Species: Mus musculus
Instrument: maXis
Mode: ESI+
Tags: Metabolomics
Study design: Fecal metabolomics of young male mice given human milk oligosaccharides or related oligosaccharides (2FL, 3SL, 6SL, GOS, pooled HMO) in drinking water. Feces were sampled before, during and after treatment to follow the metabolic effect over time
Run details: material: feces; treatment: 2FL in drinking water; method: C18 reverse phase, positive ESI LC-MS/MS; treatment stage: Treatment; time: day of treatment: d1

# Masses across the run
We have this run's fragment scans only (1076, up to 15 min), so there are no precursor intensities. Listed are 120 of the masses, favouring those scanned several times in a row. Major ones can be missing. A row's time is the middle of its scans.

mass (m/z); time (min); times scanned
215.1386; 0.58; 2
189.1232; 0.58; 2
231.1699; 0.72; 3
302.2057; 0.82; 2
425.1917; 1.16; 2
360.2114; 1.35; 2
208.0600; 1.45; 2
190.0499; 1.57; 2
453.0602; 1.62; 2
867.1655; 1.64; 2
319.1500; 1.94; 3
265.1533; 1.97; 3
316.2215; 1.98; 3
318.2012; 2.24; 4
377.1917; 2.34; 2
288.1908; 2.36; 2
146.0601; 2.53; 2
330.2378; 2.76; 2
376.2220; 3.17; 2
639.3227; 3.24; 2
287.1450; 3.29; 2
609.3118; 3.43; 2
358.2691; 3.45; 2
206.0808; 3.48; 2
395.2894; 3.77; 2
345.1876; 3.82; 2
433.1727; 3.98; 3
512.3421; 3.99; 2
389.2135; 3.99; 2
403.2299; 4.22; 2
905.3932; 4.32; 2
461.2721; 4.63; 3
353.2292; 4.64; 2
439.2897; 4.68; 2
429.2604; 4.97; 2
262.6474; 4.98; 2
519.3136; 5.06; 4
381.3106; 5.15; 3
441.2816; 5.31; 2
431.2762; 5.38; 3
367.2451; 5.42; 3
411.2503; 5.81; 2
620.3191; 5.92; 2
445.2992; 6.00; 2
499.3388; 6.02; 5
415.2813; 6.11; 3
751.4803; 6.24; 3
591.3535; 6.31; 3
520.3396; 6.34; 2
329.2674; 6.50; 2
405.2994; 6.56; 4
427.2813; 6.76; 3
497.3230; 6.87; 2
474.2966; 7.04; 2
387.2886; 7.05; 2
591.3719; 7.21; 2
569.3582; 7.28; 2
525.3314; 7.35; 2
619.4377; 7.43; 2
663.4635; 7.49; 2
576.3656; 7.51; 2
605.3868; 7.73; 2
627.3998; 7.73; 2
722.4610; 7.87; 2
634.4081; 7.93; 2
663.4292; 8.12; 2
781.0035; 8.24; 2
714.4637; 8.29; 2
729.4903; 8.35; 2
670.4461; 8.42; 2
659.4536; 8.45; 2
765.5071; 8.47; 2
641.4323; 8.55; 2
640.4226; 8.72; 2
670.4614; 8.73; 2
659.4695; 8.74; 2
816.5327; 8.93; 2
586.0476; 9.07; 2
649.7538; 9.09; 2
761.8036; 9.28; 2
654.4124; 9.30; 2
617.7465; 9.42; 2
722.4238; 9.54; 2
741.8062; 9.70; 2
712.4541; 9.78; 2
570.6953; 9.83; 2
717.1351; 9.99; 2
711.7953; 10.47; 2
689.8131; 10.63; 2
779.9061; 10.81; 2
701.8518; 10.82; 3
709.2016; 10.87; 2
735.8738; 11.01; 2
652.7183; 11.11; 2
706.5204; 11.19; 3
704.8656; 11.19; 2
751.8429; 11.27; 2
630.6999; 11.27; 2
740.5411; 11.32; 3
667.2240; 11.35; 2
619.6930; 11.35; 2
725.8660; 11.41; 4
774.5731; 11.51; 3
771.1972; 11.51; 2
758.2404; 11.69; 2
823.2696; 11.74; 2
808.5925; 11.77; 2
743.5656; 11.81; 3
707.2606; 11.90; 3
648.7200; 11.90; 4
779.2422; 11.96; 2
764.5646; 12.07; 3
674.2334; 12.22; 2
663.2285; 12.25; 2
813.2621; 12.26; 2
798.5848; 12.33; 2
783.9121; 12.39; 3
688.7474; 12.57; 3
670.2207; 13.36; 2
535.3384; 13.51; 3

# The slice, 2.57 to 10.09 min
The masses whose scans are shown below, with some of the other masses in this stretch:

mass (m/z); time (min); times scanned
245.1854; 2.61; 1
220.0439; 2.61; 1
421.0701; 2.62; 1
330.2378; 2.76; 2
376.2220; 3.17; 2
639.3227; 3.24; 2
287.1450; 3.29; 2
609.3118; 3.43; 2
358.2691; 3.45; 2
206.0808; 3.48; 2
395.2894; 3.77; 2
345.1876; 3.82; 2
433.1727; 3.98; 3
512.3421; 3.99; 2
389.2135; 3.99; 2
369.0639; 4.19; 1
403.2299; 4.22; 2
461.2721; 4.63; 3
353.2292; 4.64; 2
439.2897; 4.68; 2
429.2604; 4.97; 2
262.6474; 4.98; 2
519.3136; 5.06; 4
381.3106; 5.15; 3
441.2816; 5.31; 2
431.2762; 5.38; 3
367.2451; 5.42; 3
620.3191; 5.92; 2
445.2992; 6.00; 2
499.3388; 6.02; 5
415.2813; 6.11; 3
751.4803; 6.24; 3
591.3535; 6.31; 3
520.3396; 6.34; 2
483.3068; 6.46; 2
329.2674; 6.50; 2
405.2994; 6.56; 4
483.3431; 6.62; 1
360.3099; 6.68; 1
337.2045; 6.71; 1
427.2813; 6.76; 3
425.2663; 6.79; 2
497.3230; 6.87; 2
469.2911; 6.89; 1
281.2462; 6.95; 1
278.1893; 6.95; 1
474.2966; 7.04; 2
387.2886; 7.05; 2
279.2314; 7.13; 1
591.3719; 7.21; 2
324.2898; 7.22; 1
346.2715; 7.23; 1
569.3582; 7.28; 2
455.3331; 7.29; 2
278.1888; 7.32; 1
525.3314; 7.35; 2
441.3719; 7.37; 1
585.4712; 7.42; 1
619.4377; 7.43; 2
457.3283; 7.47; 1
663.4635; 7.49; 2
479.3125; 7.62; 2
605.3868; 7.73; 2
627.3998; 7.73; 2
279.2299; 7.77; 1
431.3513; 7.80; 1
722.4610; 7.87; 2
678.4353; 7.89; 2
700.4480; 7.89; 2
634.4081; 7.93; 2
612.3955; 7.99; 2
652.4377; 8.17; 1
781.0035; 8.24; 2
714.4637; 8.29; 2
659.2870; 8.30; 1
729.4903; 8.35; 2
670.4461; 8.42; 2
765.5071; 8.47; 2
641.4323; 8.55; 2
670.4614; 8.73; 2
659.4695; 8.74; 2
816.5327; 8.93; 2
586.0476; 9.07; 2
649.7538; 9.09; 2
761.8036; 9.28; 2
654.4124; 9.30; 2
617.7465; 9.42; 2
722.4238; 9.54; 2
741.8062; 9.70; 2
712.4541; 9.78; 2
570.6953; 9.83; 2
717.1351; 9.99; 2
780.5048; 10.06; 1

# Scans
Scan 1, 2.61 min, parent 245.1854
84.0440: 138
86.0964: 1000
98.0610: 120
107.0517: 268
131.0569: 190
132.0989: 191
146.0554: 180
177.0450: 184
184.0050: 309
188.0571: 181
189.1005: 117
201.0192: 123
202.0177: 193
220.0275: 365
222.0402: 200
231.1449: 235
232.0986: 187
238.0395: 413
Ion formula probably C12H25N2O3+. This scan alone may not settle the call. Much of the strong signal is not assigned to this ion.

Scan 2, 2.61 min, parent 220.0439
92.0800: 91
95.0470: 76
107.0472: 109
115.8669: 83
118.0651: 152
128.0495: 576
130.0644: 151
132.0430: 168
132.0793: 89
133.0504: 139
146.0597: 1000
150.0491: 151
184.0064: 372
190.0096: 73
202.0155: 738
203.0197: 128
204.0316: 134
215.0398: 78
C11H10NO2S+; most likely C11H9NO2S as [M+H]+. No structure assigned. This scan alone may not settle the call. (p = 0.71).
Peaks:
  146.0597 C9H8NO+ (C2H2OS lost)
  130.0644 C9H8N+ (C2H2O2S lost)
  128.0495 C9H6N+ (C2H4O2S lost)
  118.0651 C8H8N+

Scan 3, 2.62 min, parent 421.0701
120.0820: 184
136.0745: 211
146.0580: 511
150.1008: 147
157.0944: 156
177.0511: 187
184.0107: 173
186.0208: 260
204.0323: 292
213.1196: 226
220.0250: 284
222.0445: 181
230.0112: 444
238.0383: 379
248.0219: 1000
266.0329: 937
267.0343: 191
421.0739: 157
Low-mass fragments fit 120.0820 C8H10N+. Possible markers: 120.0820 (phenylalanine immonium). Formula: undetermined. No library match.

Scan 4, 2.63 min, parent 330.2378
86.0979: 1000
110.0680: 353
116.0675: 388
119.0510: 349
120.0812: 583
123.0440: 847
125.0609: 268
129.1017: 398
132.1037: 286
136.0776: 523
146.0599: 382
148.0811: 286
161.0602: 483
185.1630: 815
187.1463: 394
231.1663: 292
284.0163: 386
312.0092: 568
Ion formula probably C16H32N3O4+. This scan alone may not settle the call.

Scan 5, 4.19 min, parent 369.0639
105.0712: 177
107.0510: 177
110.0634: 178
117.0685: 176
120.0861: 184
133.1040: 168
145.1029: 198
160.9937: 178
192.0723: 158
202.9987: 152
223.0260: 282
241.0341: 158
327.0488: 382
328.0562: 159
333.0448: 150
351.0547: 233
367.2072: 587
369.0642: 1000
Precursor loses H2O to 351.0547, 2 H2O to 333.0448. Formula: undetermined. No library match.

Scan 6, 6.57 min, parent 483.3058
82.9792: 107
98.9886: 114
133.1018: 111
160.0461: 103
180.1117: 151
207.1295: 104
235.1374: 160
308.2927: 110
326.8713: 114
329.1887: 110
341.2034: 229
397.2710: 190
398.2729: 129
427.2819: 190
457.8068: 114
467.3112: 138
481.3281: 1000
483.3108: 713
Low-mass fragments fit 133.1018 C10H13+. Formula: undetermined. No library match.

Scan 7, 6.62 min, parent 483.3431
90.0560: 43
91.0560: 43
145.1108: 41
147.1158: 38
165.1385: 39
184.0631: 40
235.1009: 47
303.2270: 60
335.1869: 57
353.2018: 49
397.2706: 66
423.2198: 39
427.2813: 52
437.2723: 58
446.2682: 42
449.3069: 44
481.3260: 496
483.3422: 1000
Ion formula probably C29H48NaO4+. This scan alone may not settle the call.

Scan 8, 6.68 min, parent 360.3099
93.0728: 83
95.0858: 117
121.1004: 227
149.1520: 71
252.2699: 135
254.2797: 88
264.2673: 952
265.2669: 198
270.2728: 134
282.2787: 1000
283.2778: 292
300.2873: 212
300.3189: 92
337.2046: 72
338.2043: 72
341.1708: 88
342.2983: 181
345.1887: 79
Tentatively the lipid Cer 20:0;O3 (C20H41NO4, [M+H]+). (p = 0.65).
Peaks:
  342.2983 C20H40NO3+ (H2O lost)
  300.2873 C18H38NO2+ (C2H4O2 lost)
  282.2787 C18H36NO+ (C2H6O3 lost)
  264.2673 C18H34N+
  252.2699 C17H34N+
  121.1004 C9H13+
  95.0858 C7H11+

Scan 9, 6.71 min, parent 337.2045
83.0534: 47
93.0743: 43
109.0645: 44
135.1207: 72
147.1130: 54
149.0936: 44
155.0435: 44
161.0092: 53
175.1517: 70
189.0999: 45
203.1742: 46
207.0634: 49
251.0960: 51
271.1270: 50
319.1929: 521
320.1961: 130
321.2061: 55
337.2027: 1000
Precursor loses H2O to 319.1929, C6H10O5 to 175.1517. Formula: undetermined. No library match.

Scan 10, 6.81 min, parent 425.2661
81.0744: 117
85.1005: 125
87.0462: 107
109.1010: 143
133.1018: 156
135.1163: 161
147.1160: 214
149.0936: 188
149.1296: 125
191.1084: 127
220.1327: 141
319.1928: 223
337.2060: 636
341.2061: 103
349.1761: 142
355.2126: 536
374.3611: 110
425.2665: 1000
Ion formula probably C25H38NaO4+. This scan alone may not settle the call.

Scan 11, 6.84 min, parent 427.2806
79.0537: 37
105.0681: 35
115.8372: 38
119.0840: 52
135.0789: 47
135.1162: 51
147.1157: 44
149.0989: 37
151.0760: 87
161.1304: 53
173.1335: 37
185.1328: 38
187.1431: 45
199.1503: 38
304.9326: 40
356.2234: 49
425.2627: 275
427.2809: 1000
The ion is C25H40NaO4+. Another ion of the same compound would help confirm this.

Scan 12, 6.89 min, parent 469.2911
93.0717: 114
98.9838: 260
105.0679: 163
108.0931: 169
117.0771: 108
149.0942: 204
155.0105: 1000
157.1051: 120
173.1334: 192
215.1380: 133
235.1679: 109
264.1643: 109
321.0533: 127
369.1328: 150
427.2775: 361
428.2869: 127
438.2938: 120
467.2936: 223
Ion formula probably C22H46O8P+. This scan alone may not settle the call.

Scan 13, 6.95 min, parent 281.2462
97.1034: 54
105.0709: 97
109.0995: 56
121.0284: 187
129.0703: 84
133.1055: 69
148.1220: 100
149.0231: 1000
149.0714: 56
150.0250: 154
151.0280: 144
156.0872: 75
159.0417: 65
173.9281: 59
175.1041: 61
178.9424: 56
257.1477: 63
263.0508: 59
Ion formula probably C18H33O2+. This scan alone may not settle the call. Much of the strong signal is not assigned to this ion.

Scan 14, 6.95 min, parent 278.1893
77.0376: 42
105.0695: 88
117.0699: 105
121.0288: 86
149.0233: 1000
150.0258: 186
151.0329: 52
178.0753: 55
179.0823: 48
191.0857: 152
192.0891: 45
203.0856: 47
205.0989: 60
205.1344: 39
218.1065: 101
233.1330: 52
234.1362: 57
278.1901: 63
The ion is C20H24N+. This scan alone may not settle the call. Much of the strong signal is not assigned to this ion.

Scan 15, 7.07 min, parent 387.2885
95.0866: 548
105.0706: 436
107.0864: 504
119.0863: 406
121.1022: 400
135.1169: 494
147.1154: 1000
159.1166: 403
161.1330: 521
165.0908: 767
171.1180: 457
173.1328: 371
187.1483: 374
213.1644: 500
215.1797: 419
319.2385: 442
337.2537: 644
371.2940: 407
The ion is C25H39O3+. (p = 1.00). Class: Steroids and steroid derivatives.
Structure candidates, most likely first:
  Cholic Acid, Methyl Ester, COC(=O)CCC(C)C1CCC2C3C(O)CC4CC(O)CCC4(C)C3CC(O)C12C as [M+H-2H2O]+: 6%
  7b-Hydroxy-3-oxo-5b-cholan-24-oate, COC(=O)CCC(C)C1CCC2C3C(O)CC4CC(=O)CCC4(C)C3CCC12C as [M+H-H2O]+: 5%
  COC(=O)CCC(C)C1CCC2C3CCC4CC(=O)CCC4(C)C3CC(O)C12C as [M+H-H2O]+: 4%
  none of these: 85%
Peaks:
  337.2537 C24H33O+
  215.1797 C16H23+
  213.1644 C16H21+
  187.1483 C14H19+
  173.1328 C13H17+
  171.1180 C13H15+
  165.0908 C10H13O2+
  161.1330 C12H17+
  159.1166 C12H15+
  135.1169 C10H15+
  121.1022 C9H13+
  119.0863 C9H11+
  107.0864 C8H11+
  105.0706 C8H9+
  95.0866 C7H11+

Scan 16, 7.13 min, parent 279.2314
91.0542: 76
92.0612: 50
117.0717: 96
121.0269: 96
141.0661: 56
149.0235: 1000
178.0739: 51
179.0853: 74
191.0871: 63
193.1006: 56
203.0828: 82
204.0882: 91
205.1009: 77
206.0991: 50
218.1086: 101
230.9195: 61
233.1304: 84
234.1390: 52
Ion formula probably C18H31O2+. This scan alone may not settle the call. Much of the strong signal is not assigned to this ion.

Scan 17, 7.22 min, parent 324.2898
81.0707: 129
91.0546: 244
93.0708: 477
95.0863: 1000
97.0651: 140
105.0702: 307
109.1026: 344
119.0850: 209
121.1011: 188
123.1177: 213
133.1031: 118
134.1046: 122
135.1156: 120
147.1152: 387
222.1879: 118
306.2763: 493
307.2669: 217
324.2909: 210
C20H38NO2+; most likely C20H37NO2 as [M+H]+. No structure assigned. (p = 0.91).
Peaks:
  324.2909 precursor
  135.1156 C10H15+
  123.1177 C9H15+
  121.1011 C9H13+
  119.0850 C9H11+
  105.0702 C8H9+
  97.0651 C6H9O+
  95.0863 C7H11+
  93.0708 C7H9+
  91.0546 C7H7+
  81.0707 C6H9+

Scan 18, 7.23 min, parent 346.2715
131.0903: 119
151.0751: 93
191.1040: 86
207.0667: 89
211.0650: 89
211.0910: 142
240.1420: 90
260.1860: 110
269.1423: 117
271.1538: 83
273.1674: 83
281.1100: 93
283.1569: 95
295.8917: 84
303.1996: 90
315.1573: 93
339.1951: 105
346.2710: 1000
Appears at about the same time as scan 17, and together they fit one molecule, C20H37NO2, as [M+H]+ there and [M+Na]+ here. That would make the ion C20H37NNaO2+.

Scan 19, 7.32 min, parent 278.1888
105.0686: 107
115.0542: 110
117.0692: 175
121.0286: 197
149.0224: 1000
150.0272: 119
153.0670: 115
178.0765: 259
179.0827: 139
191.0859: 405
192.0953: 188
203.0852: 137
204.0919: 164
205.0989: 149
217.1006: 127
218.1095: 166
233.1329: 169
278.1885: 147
Ion formula probably C20H24N+. Much of the strong signal is not assigned to this ion.

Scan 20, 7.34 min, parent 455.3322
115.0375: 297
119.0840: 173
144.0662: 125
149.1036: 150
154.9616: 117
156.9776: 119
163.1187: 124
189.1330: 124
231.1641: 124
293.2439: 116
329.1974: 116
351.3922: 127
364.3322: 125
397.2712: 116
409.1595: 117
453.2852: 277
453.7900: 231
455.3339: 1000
Ion formula probably C24H48NaO6+. This scan alone may not settle the call. Much of the strong signal is not assigned to this ion.

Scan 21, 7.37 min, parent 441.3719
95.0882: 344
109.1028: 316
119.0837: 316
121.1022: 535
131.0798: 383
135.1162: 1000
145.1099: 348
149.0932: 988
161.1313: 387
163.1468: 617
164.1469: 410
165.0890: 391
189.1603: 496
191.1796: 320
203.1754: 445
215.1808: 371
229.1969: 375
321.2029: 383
The ion is C30H49O2+. Much of the strong signal is not assigned to this ion.

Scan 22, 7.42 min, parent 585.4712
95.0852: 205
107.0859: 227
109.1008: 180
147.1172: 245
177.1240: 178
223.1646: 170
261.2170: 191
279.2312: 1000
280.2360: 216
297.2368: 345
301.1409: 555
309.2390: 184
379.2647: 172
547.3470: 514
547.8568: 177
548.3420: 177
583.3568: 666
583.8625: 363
Ion formula probably C34H65O7+. Much of the strong signal is not assigned to this ion.

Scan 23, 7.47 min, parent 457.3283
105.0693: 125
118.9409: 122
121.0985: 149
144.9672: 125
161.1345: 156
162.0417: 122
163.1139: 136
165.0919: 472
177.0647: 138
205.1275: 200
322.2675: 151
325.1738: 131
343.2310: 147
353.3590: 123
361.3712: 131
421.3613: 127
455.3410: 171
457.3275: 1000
Ion formula probably C29H45O4+. The call may need more than this one scan. Much of the strong signal is not assigned to this ion.

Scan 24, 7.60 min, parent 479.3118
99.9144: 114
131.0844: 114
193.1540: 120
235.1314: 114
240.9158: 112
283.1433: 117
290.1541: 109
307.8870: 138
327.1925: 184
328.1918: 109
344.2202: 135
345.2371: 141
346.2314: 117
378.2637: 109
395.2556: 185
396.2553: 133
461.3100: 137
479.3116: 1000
Ion formula probably C29H44NaO4+. This scan alone may not settle the call.

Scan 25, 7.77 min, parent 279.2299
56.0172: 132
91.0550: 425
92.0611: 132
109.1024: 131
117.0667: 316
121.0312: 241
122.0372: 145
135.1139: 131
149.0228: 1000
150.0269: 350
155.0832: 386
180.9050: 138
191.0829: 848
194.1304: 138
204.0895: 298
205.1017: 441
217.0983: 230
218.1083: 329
The ion is C18H31O2+. This scan alone may not settle the call. Much of the strong signal is not assigned to this ion.

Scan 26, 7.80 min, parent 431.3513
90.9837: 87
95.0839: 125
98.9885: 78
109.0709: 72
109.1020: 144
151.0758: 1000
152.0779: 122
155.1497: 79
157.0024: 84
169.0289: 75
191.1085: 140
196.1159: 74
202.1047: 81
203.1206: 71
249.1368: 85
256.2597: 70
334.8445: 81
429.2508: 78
Ion formula probably C28H47O3+. (p = 0.88).
Peaks:
  151.0758 C9H11O2+
  109.1020 C8H13+

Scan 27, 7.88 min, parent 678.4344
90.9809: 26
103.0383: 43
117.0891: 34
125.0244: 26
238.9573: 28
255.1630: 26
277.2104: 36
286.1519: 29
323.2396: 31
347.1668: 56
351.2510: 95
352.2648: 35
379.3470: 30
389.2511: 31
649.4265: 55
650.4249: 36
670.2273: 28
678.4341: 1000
Low-mass fragments fit 125.0244 C6H5O3+, 103.0383 C4H7O3+. Formula: undetermined. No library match.

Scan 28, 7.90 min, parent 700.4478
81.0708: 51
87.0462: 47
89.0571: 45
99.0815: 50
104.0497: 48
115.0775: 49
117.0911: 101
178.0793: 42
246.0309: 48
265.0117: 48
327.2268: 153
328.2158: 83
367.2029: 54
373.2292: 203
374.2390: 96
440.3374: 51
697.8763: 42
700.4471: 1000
Low-mass fragments fit 104.0497 C7H6N+, 99.0815 C6H11O+, 81.0708 C6H9+. Formula: undetermined. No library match.

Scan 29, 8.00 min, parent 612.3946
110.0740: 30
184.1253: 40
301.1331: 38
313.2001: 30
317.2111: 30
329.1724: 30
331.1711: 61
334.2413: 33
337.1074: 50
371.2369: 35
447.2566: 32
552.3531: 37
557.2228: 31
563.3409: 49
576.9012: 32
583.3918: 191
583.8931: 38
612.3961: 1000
Formula: undetermined. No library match.

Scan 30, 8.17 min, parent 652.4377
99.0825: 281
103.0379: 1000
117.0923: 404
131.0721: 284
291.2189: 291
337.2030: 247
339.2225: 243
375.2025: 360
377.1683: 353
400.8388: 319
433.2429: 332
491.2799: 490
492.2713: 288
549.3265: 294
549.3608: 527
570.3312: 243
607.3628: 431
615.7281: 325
Low-mass fragments fit 117.0923 C6H13O2+, 103.0379 C4H7O3+. Formula: undetermined. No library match.

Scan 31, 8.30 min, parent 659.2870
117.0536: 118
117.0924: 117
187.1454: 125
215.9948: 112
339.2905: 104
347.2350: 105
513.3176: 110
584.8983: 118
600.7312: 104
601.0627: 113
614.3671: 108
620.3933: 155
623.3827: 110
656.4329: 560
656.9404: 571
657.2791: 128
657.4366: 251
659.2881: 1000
Low-mass fragments fit 117.0536 C5H9O3+. Formula: undetermined. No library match.

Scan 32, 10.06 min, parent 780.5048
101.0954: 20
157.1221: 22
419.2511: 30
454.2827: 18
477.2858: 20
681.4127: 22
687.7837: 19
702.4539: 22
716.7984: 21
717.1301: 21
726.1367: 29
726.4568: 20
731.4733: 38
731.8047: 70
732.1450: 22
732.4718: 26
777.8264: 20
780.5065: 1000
Precursor loses C6H6 to 702.4539. Formula: undetermined. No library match.

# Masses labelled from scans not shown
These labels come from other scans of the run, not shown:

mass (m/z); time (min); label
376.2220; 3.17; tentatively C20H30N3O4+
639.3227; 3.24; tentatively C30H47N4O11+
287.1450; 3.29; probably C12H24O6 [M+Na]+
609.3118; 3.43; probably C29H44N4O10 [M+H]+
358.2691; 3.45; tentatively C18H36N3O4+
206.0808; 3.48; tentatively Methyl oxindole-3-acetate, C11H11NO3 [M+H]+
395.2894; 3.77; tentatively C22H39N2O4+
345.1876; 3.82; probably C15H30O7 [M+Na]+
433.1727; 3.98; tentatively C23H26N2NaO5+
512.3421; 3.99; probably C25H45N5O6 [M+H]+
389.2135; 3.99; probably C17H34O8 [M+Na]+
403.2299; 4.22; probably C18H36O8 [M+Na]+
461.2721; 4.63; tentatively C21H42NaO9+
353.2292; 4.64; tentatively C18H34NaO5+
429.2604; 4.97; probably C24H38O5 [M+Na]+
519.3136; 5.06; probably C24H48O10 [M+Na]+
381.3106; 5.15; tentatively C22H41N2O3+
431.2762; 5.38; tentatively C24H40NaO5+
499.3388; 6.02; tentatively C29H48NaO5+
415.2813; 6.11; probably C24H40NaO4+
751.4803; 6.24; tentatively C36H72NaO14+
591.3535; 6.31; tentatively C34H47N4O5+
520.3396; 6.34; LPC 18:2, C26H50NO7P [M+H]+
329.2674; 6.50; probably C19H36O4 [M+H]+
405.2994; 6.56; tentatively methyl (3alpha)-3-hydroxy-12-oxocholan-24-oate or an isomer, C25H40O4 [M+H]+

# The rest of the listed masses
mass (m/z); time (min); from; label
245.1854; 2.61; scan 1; tentatively C12H25N2O3+ (the spectrum may be mixed)
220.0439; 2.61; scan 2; probably C11H9NO2S [M+H]+
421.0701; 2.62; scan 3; no label
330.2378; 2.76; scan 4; tentatively C16H32N3O4+
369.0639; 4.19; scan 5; no label
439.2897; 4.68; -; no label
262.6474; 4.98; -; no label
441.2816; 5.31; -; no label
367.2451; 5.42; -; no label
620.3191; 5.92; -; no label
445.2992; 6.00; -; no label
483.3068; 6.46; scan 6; no label
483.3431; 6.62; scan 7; tentatively C29H48NaO4+
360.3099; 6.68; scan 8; tentatively Cer 20:0;O3, C20H41NO4 [M+H]+
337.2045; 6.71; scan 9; no label
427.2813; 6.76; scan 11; probably C25H40NaO4+
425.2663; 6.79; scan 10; tentatively C25H38NaO4+
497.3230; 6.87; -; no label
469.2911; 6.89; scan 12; tentatively C22H46O8P+
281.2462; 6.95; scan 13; tentatively C18H33O2+ (the spectrum may be mixed)
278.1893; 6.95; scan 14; probably C20H24N+ (the spectrum may be mixed)
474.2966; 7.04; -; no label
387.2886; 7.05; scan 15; C25H39O3+
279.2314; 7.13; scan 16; tentatively C18H31O2+ (the spectrum may be mixed)
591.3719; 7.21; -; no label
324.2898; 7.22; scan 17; probably C20H37NO2 [M+H]+
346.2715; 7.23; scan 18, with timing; probably [M+Na]+ of the molecule that gives 324.2898 (C20H37NO2)
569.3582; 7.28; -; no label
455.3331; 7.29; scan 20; tentatively C24H48NaO6+ (the spectrum may be mixed)
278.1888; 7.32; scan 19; tentatively C20H24N+ (the spectrum may be mixed)
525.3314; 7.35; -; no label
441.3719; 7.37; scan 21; probably C30H49O2+ (the spectrum may be mixed)
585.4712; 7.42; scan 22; tentatively C34H65O7+ (the spectrum may be mixed)
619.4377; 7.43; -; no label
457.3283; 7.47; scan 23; tentatively C29H45O4+ (the spectrum may be mixed)
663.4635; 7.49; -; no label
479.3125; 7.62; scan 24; tentatively C29H44NaO4+
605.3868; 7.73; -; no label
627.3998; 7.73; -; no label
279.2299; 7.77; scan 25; probably C18H31O2+ (the spectrum may be mixed)
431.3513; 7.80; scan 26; tentatively C28H47O3+
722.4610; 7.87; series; probably a PEG-type polymer or detergent, in a series 44.026 Da apart in neutral mass
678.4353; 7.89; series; probably a PEG-type polymer or detergent, in a series 44.026 Da apart in neutral mass
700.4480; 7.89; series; probably a PEG-type polymer or detergent, in a series 44.026 Da apart in neutral mass
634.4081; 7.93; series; probably a PEG-type polymer or detergent, in a series 44.026 Da apart in neutral mass
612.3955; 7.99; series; probably a PEG-type polymer or detergent, in a series 44.026 Da apart in neutral mass
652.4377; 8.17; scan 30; no label
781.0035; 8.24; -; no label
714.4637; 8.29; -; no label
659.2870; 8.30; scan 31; no label
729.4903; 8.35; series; probably a PEG-type polymer or detergent, in a series 44.026 Da apart in neutral mass
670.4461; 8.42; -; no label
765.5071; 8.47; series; probably a PEG-type polymer or detergent, in a series 44.026 Da apart in neutral mass
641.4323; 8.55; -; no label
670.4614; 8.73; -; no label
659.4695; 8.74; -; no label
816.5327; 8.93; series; probably a PEG-type polymer or detergent, in a series 44.026 Da apart in neutral mass
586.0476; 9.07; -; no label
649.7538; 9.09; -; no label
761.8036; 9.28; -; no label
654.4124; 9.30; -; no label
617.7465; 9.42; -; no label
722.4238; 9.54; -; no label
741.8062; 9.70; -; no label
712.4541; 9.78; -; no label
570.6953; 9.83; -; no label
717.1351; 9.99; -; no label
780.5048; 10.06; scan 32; no label

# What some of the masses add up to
- At 7.22 min, 2 masses probably come from one molecule, C20H37NO2: 324.2898 [M+H]+ and 346.2715 [M+Na]+.